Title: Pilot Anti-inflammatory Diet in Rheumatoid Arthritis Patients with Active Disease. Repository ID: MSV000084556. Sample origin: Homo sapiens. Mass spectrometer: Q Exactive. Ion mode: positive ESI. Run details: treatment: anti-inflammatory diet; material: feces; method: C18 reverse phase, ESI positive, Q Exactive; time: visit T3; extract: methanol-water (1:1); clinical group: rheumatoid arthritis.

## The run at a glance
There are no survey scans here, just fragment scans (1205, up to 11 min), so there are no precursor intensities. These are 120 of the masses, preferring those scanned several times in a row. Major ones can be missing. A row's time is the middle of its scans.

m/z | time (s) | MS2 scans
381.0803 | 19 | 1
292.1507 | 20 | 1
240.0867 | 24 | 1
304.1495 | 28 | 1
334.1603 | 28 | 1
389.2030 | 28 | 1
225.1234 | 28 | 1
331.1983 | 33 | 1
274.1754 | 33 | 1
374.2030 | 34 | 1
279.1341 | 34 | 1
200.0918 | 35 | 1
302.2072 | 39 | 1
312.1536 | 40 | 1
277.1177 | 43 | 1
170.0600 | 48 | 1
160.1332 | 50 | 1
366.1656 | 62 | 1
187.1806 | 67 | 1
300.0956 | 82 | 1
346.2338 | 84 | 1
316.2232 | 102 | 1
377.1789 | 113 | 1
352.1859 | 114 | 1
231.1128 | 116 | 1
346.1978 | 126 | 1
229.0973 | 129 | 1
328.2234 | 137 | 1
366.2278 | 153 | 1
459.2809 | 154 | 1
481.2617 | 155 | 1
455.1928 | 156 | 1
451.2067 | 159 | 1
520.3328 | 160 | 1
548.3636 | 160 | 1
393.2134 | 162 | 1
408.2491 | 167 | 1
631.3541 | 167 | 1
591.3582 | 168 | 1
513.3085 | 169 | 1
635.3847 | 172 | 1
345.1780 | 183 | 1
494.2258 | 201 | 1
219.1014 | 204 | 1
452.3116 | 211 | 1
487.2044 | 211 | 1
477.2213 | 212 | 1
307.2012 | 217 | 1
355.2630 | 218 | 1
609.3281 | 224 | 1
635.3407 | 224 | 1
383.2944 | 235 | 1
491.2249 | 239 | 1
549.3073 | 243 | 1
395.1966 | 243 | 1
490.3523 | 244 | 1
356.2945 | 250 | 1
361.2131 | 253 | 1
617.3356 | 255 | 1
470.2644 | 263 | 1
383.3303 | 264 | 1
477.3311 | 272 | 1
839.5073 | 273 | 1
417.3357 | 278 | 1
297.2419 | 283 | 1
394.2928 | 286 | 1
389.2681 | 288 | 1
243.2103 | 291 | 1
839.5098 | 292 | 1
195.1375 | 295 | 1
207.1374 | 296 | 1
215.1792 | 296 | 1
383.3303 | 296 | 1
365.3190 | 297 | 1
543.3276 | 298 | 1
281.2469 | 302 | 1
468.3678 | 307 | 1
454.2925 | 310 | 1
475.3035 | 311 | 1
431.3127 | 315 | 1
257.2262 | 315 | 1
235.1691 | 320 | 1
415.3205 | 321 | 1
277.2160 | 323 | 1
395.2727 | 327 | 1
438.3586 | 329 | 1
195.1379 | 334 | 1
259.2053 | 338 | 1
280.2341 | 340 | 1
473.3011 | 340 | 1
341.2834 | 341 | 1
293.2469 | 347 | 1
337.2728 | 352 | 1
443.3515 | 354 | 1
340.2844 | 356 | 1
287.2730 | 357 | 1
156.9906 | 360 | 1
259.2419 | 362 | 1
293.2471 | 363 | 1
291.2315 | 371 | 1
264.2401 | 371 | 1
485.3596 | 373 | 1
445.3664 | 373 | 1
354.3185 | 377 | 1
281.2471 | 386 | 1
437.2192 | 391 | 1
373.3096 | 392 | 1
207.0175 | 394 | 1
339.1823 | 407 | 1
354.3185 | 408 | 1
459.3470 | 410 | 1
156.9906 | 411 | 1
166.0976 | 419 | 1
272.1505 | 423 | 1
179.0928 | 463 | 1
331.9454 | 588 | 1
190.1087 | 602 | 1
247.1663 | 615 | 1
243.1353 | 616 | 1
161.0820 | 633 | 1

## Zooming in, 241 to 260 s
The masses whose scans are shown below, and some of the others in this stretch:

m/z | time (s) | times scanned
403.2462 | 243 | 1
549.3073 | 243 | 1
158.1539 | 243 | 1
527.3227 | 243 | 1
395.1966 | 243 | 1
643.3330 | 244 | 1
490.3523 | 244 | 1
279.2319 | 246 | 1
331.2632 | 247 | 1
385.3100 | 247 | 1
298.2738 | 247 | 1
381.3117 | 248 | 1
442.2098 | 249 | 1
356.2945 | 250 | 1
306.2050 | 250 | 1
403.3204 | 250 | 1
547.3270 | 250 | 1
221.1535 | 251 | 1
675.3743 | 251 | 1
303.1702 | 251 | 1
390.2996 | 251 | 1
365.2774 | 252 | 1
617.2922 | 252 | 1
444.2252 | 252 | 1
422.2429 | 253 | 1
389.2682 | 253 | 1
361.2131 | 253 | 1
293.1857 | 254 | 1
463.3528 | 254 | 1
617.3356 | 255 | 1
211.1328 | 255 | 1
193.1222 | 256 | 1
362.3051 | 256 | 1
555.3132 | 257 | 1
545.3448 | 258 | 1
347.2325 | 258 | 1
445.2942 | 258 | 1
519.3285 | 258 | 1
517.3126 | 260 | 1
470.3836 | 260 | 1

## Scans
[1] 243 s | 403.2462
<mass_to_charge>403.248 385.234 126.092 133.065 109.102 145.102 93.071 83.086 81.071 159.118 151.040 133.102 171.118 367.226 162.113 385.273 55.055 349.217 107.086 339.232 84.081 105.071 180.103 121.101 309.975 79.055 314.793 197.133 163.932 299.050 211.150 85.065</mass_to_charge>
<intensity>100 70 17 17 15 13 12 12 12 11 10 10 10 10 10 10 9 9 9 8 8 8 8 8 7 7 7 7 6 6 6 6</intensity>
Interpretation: Precursor loses 2 H2O to 367.226, CH2O2 + H2O to 339.232. Low-mass fragments fit 171.118 C13H15+, 162.113 C7H16NO3+, 145.102 C11H13+, 133.102 C10H13+, 126.092 C7H12NO+, 121.101 C9H13+, 109.102 C8H13+, 107.086 C8H11+, 85.065 C5H9O+, 84.081 C5H10N+, 55.055 C4H7+.

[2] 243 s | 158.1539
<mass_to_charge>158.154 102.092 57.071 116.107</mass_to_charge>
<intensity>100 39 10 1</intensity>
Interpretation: C9H20NO+; most likely C9H19NO as [M+H]+. No structure assigned. Confidence 0.98.
Assigned peaks:
  57.071: C4H9+
  102.092: C5H12NO+ (C4H8 lost)
  158.154: C9H20NO+ precursor

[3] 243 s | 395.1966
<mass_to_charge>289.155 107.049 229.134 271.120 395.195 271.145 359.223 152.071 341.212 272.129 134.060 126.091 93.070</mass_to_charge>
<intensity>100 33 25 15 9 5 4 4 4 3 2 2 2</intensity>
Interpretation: C23H27N2O4+; most likely C23H26N2O4 as [M+H]+. No structure assigned. Confidence 0.94.
Assigned peaks:
  107.049: C7H7O+
  229.134: C14H17N2O+
  271.120: C16H17NO3+•
  271.145: C16H19N2O2+
  289.155: C16H21N2O3+
  395.195: C23H27N2O4+ precursor

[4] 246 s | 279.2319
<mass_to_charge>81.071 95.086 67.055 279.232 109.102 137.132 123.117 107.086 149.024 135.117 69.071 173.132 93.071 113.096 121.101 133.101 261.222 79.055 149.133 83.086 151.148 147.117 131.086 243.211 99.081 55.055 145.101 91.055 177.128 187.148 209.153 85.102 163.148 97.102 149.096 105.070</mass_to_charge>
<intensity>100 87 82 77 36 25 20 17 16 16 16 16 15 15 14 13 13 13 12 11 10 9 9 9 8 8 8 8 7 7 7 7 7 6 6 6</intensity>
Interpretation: The ion is C18H31O2+. Confidence 1.00. Class: Fatty Acyls.
Assigned peaks:
  55.055: C4H7+
  67.055: C5H7+
  69.071: C5H9+
  79.055: C6H7+
  81.071: C6H9+
  83.086: C6H11+
  85.102: C6H13+
  91.055: C7H7+
  93.071: C7H9+
  95.086: C7H11+
  97.102: C7H13+
  99.081: C6H11O+
  105.070: C8H9+
  107.086: C8H11+
  109.102: C8H13+
  113.096: C7H13O+
  121.101: C9H13+
  123.117: C9H15+
  131.086: C10H11+
  133.101: C10H13+
  135.117: C10H15+
  137.132: C10H17+
  145.101: C11H13+
  147.117: C11H15+
  149.096: C10H13O+
  149.133: C11H17+
  151.148: C11H19+
  163.148: C12H19+
  177.128: C12H17O+
  209.153: C13H21O2+ (C5H10 lost)
  243.211: C18H27+ (2 H2O lost)
  261.222: C18H29O+ (H2O lost)
  279.232: C18H31O2+ precursor

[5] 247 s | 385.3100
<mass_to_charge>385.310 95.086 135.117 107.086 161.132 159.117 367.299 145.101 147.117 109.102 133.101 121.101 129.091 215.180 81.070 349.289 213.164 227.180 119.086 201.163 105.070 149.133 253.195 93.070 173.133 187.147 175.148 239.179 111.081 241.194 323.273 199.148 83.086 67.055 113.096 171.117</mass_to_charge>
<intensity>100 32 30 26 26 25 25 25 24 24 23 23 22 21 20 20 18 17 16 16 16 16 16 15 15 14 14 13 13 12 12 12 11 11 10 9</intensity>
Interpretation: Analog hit: 24-oxocholesterol (LMST01010133) | CC(C)C(=O)CCC(C)C1CCC2C3CC=C4CC(O)CCC4(C)C3CCC12C | [M+H-H2O]+ | delta +1.9793 | +O -CH2. (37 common, 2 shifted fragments) Ion formula C26H41O2+. The link is tentative.
Assigned peaks:
  67.055: C5H7+
  81.070: C6H9+
  83.086: C6H11+
  93.070: C7H9+
  95.086: C7H11+
  105.070: C8H9+
  107.086: C8H11+
  109.102: C8H13+
  111.081: C7H11O+
  119.086: C9H11+
  121.101: C9H13+
  129.091: C7H13O2+
  133.101: C10H13+
  135.117: C10H15+
  145.101: C11H13+
  147.117: C11H15+
  149.133: C11H17+
  159.117: C12H15+
  161.132: C12H17+
  171.117: C13H15+
  173.133: C13H17+
  175.148: C13H19+
  187.147: C14H19+
  199.148: C15H19+
  201.163: C15H21+
  213.164: C16H21+
  215.180: C16H23+
  239.179: C18H23+
  253.195: C19H25+
  367.299: C26H39O+ (H2O lost)
  385.310: C26H41O2+ precursor

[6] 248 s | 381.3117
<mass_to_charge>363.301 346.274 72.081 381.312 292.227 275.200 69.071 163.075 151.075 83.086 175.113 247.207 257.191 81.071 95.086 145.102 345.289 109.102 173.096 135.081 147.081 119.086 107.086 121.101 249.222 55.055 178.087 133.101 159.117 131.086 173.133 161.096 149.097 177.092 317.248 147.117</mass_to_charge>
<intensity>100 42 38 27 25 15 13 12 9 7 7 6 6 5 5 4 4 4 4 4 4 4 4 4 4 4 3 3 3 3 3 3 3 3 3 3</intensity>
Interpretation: The ion is C22H41N2O3+. Confidence 0.98.
Assigned peaks:
  69.071: C5H9+
  72.081: C4H10N+
  81.071: C6H9+
  83.086: C6H11+
  95.086: C7H11+
  109.102: C8H13+
  135.081: C9H11O+
  145.102: C11H13+
  147.081: C10H11O+
  151.075: C9H11O2+
  163.075: C10H11O2+
  173.096: C12H13O+
  175.113: C12H15O+
  247.207: C17H27O+
  292.227: C18H30NO2+ (C4H11NO lost)
  345.289: C22H37N2O+ (2 H2O lost)
  346.274: C22H36NO2+ (H2O + NH3 lost)
  363.301: C22H39N2O2+ (H2O lost)
  381.312: C22H41N2O3+ precursor

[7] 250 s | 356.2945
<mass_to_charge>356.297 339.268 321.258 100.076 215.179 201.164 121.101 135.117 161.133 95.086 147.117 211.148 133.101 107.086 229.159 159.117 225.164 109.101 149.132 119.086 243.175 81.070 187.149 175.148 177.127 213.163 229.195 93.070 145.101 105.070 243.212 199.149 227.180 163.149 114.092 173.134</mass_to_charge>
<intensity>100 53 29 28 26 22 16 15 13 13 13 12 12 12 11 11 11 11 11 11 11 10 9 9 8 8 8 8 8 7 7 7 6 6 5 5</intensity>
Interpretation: C24H38NO+; most likely C24H41NO3 as [M+H-2H2O]+. No structure assigned. Confidence 0.78. Class: Steroids and steroid derivatives.
Possible structures (probability):
  0.08 CC(CCC(N)=O)C1CCC2C3CC(O)C4CC(O)CCC4(C)C3CCC12C as [M+H-2H2O]+ (in silico)
  0.04 CC(CCC(N)=O)C1CCC2C3C(O)CC4CC(O)CCC4(C)C3CCC12C as [M+H-2H2O]+
  0.03 CC(CCC(N)=O)C1CCC2C3CC=C4CC(O)CCC4(C)C3CCC12C as [M+H-H2O]+
  0.85 other
Assigned peaks:
  81.070: C6H9+
  93.070: C7H9+
  95.086: C7H11+
  100.076: C5H10NO+
  105.070: C8H9+
  107.086: C8H11+
  109.101: C8H13+
  114.092: C6H12NO+
  119.086: C9H11+
  121.101: C9H13+
  133.101: C10H13+
  135.117: C10H15+
  145.101: C11H13+
  147.117: C11H15+
  149.132: C11H17+
  159.117: C12H15+
  161.133: C12H17+
  163.149: C12H19+
  173.134: C13H17+
  175.148: C13H19+
  177.127: C12H17O+
  187.149: C14H19+
  201.164: C15H21+
  211.148: C16H19+
  215.179: C16H23+
  225.164: C17H21+
  227.180: C17H23+
  229.159: C16H21O+
  229.195: C17H25+
  243.175: C17H23O+
  243.212: C18H27+
  321.258: C24H33+ (H2O + NH3 lost)
  339.268: C24H35O+ (NH3 lost)
  356.297: C24H38NO+ precursor

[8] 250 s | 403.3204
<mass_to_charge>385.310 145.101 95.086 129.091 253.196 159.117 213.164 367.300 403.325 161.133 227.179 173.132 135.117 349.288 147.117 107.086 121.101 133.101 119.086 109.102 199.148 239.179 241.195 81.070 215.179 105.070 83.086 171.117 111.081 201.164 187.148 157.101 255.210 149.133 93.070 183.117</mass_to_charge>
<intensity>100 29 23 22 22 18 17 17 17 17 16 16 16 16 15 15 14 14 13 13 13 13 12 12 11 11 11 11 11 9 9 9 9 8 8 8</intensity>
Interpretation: The ion is C26H43O3+. Confidence 1.00. Class: Steroids and steroid derivatives.
Assigned peaks:
  81.070: C6H9+
  83.086: C6H11+
  93.070: C7H9+
  95.086: C7H11+
  105.070: C8H9+
  107.086: C8H11+
  109.102: C8H13+
  111.081: C7H11O+
  119.086: C9H11+
  121.101: C9H13+
  129.091: C7H13O2+
  133.101: C10H13+
  135.117: C10H15+
  145.101: C11H13+
  147.117: C11H15+
  149.133: C11H17+
  157.101: C12H13+
  159.117: C12H15+
  161.133: C12H17+
  171.117: C13H15+
  173.132: C13H17+
  183.117: C14H15+
  187.148: C14H19+
  199.148: C15H19+
  201.164: C15H21+
  213.164: C16H21+
  215.179: C16H23+
  227.179: C17H23+
  241.195: C18H25+
  255.210: C19H27+
  349.288: C26H37+ (3 H2O lost)
  367.300: C26H39O+ (2 H2O lost)
  385.310: C26H41O2+ (H2O lost)
  403.325: C26H43O3+ precursor

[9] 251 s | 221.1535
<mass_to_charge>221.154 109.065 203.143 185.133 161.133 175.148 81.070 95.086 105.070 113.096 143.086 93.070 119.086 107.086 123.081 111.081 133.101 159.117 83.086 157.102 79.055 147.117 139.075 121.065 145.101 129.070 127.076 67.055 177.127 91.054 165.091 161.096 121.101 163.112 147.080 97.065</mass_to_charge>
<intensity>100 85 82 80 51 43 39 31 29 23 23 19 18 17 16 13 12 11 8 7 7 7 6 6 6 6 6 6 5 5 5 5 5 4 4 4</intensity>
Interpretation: The ion is C14H21O2+. Confidence 0.99.
Assigned peaks:
  67.055: C5H7+
  79.055: C6H7+
  81.070: C6H9+
  83.086: C6H11+
  91.054: C7H7+
  93.070: C7H9+
  95.086: C7H11+
  97.065: C6H9O+
  105.070: C8H9+
  107.086: C8H11+
  109.065: C7H9O+
  111.081: C7H11O+
  113.096: C7H13O+
  119.086: C9H11+
  121.065: C8H9O+
  121.101: C9H13+
  123.081: C8H11O+ (C6H10O lost)
  127.076: C7H11O2+ (C7H10 lost)
  133.101: C10H13+ (C4H8O2 lost)
  139.075: C8H11O2+ (C6H10 lost)
  143.086: C11H11+
  145.101: C11H13+ (C3H8O2 lost)
  147.080: C10H11O+ (C4H10O lost)
  147.117: C11H15+ (C3H6O2 lost)
  157.102: C12H13+
  159.117: C12H15+ (C2H6O2 lost)
  161.096: C11H13O+ (C3H8O lost)
  161.133: C12H17+ (C2H4O2 lost)
  163.112: C11H15O+ (C3H6O lost)
  165.091: C10H13O2+ (C4H8 lost)
  175.148: C13H19+ (CH2O2 lost)
  177.127: C12H17O+ (C2H4O lost)
  185.133: C14H17+ (2 H2O lost)
  203.143: C14H19O+ (H2O lost)
  221.154: C14H21O2+ precursor

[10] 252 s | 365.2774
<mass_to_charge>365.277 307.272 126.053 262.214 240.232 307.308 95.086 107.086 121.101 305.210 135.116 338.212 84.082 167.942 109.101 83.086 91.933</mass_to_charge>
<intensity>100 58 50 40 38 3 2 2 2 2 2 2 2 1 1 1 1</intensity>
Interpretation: [M+Na]+ of C19H38N2O3: Lauramidopropyl betaine, CCCCCCCCCCCC(=O)NCCC[N+](C)(C)CC(=O)[O-], or an isomer much like it. Confidence 0.94. Class: Carboxylic acids and derivatives.
Assigned peaks:
  95.086: C7H11+
  107.086: C8H11+
  126.053: C4H9NNaO2+
  240.232: C15H30NO+
  262.214: C15H29NNaO+
  307.272: C17H36N2NaO+ (C2H2O2 lost)
  365.277: C19H38N2NaO3+ precursor

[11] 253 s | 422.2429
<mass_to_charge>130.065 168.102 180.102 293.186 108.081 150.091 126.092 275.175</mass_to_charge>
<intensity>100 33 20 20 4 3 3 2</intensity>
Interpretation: C25H32N3O3+; most likely C25H31N3O3 as [M+H]+. No structure assigned. Confidence 0.90.
Assigned peaks:
  130.065: C9H8N+
  168.102: C9H14NO2+
  180.102: C10H14NO2+
  293.186: C16H25N2O3+

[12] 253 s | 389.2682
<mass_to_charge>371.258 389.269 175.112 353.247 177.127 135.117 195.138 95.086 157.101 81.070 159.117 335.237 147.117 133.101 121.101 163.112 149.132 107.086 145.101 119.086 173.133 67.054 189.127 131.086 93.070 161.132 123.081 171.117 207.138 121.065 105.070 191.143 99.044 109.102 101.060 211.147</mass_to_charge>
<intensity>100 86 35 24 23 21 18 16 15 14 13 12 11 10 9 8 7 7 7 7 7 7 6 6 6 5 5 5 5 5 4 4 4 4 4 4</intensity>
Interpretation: The ion is C24H37O4+. Confidence 1.00. Class: Steroids and steroid derivatives.
Assigned peaks:
  67.054: C5H7+
  81.070: C6H9+
  93.070: C7H9+
  95.086: C7H11+
  105.070: C8H9+
  107.086: C8H11+
  119.086: C9H11+
  121.065: C8H9O+
  121.101: C9H13+
  123.081: C8H11O+
  131.086: C10H11+
  133.101: C10H13+
  135.117: C10H15+
  145.101: C11H13+
  147.117: C11H15+
  149.132: C11H17+
  157.101: C12H13+
  159.117: C12H15+
  161.132: C12H17+
  163.112: C11H15O+
  171.117: C13H15+
  173.133: C13H17+
  175.112: C12H15O+
  177.127: C12H17O+
  189.127: C13H17O+
  195.138: C12H19O2+
  207.138: C13H19O2+
  335.237: C24H31O+ (3 H2O lost)
  353.247: C24H33O2+ (2 H2O lost)
  371.258: C24H35O3+ (H2O lost)
  389.269: C24H37O4+ precursor

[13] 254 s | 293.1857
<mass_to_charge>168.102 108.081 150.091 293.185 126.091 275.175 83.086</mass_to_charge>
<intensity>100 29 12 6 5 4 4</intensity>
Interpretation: The ion is C16H25N2O3+. Confidence 0.98.
Assigned peaks:
  108.081: C7H10N+
  126.091: C7H12NO+
  150.091: C9H12NO+
  168.102: C9H14NO2+
  275.175: C16H23N2O2+ (H2O lost)
  293.185: C16H25N2O3+ precursor

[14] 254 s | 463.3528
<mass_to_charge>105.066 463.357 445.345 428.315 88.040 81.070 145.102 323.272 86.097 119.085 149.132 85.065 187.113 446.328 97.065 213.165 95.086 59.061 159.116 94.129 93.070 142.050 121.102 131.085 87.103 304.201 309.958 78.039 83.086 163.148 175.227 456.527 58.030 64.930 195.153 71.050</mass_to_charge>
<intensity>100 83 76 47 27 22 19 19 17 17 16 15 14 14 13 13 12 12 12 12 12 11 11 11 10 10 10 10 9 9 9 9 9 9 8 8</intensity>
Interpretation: Precursor loses NH3 to 446.328. Low-mass fragments fit 163.148 C12H19+, 159.116 C12H15+, 149.132 C11H17+, 145.102 C11H13+, 142.050 C6H8NO3+, 131.085 C10H11+, 121.102 C9H13+, 119.085 C9H11+, 105.066 C3H9N2O2+, 97.065 C6H9O+, 95.086 C7H11+, 93.070 C7H9+, 88.040 C3H6NO2+, 86.097 C5H12N+, 85.065 C5H9O+, 81.070 C6H9+, 71.050 C4H7O+, 59.061 C2H7N2+. Possible markers: 86.097 (leucine or isoleucine immonium).

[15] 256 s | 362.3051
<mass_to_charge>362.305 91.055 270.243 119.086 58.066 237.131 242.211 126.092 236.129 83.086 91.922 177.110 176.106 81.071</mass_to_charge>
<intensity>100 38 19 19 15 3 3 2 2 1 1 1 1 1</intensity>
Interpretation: The ion is C23H40NO2+. Confidence 1.00.
Assigned peaks:
  58.066: C3H8N+
  91.055: C7H7+
  119.086: C9H11+
  126.092: C7H12NO+
  242.211: C14H28NO2+
  270.243: C16H32NO2+ (C7H8 lost)
  362.305: C23H40NO2+ precursor

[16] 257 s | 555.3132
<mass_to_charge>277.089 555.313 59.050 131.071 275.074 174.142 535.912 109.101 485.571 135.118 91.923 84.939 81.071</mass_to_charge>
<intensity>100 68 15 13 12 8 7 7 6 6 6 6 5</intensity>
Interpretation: C27H48NaO10+; most likely C27H48O10 as [M+Na]+. No structure assigned. A better scan would help confirm this. Confidence 0.72.
Assigned peaks:
  59.050: C3H7O+
  81.071: C6H9+
  109.101: C8H13+
  131.071: C6H11O3+
  135.118: C10H15+
  275.074: C9H16NaO8+
  277.089: C9H18NaO8+
  555.313: C27H48NaO10+ precursor

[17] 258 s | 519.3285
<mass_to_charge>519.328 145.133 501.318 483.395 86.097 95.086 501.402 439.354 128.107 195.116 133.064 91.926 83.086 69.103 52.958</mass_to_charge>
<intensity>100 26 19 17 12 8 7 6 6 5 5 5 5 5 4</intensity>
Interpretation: Precursor loses H2O to 501.318. Low-mass fragments fit 95.086 C7H11+, 86.097 C5H12N+, 83.086 C6H11+. Possible markers: 86.097 (leucine or isoleucine immonium).

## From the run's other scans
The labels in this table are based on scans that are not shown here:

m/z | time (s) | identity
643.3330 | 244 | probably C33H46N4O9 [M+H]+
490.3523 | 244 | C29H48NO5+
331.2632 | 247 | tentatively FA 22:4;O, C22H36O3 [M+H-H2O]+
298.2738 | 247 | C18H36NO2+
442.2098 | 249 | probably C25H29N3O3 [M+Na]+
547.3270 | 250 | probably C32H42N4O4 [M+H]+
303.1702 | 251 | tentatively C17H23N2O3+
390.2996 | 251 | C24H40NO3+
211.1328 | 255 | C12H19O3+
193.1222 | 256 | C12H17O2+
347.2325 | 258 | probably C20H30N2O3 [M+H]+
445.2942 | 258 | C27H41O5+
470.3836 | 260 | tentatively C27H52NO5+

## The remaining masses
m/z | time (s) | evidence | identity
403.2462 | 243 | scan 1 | not assigned
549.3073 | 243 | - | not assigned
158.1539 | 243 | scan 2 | probably C9H19NO [M+H]+
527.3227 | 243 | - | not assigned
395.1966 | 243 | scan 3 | probably C23H26N2O4 [M+H]+
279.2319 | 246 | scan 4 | C18H31O2+
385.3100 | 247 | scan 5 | C26H41O2+
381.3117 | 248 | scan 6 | C22H41N2O3+
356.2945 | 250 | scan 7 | probably C24H41NO3 [M+H-2H2O]+
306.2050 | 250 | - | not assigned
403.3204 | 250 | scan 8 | C26H43O3+
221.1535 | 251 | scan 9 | C14H21O2+
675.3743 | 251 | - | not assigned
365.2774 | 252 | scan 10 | Lauramidopropyl betaine or an isomer, C19H38N2O3 [M+Na]+, usually a lab contaminant
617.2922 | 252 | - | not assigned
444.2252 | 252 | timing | probably [M+Na]+ of the molecule that gives 422.2429 (C25H31N3O3)
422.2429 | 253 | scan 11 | probably C25H31N3O3 [M+H]+
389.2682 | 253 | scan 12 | C24H37O4+
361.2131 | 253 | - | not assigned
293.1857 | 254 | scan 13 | C16H25N2O3+
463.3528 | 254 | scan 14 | not assigned
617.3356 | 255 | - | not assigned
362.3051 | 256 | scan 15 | C23H40NO2+
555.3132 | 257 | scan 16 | probably C27H48O10 [M+Na]+
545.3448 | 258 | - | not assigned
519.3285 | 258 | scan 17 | not assigned
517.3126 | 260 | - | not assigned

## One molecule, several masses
- At 253 s, 2 masses probably come from one molecule, C25H31N3O3: 422.2429 [M+H]+ and 444.2252 [M+Na]+.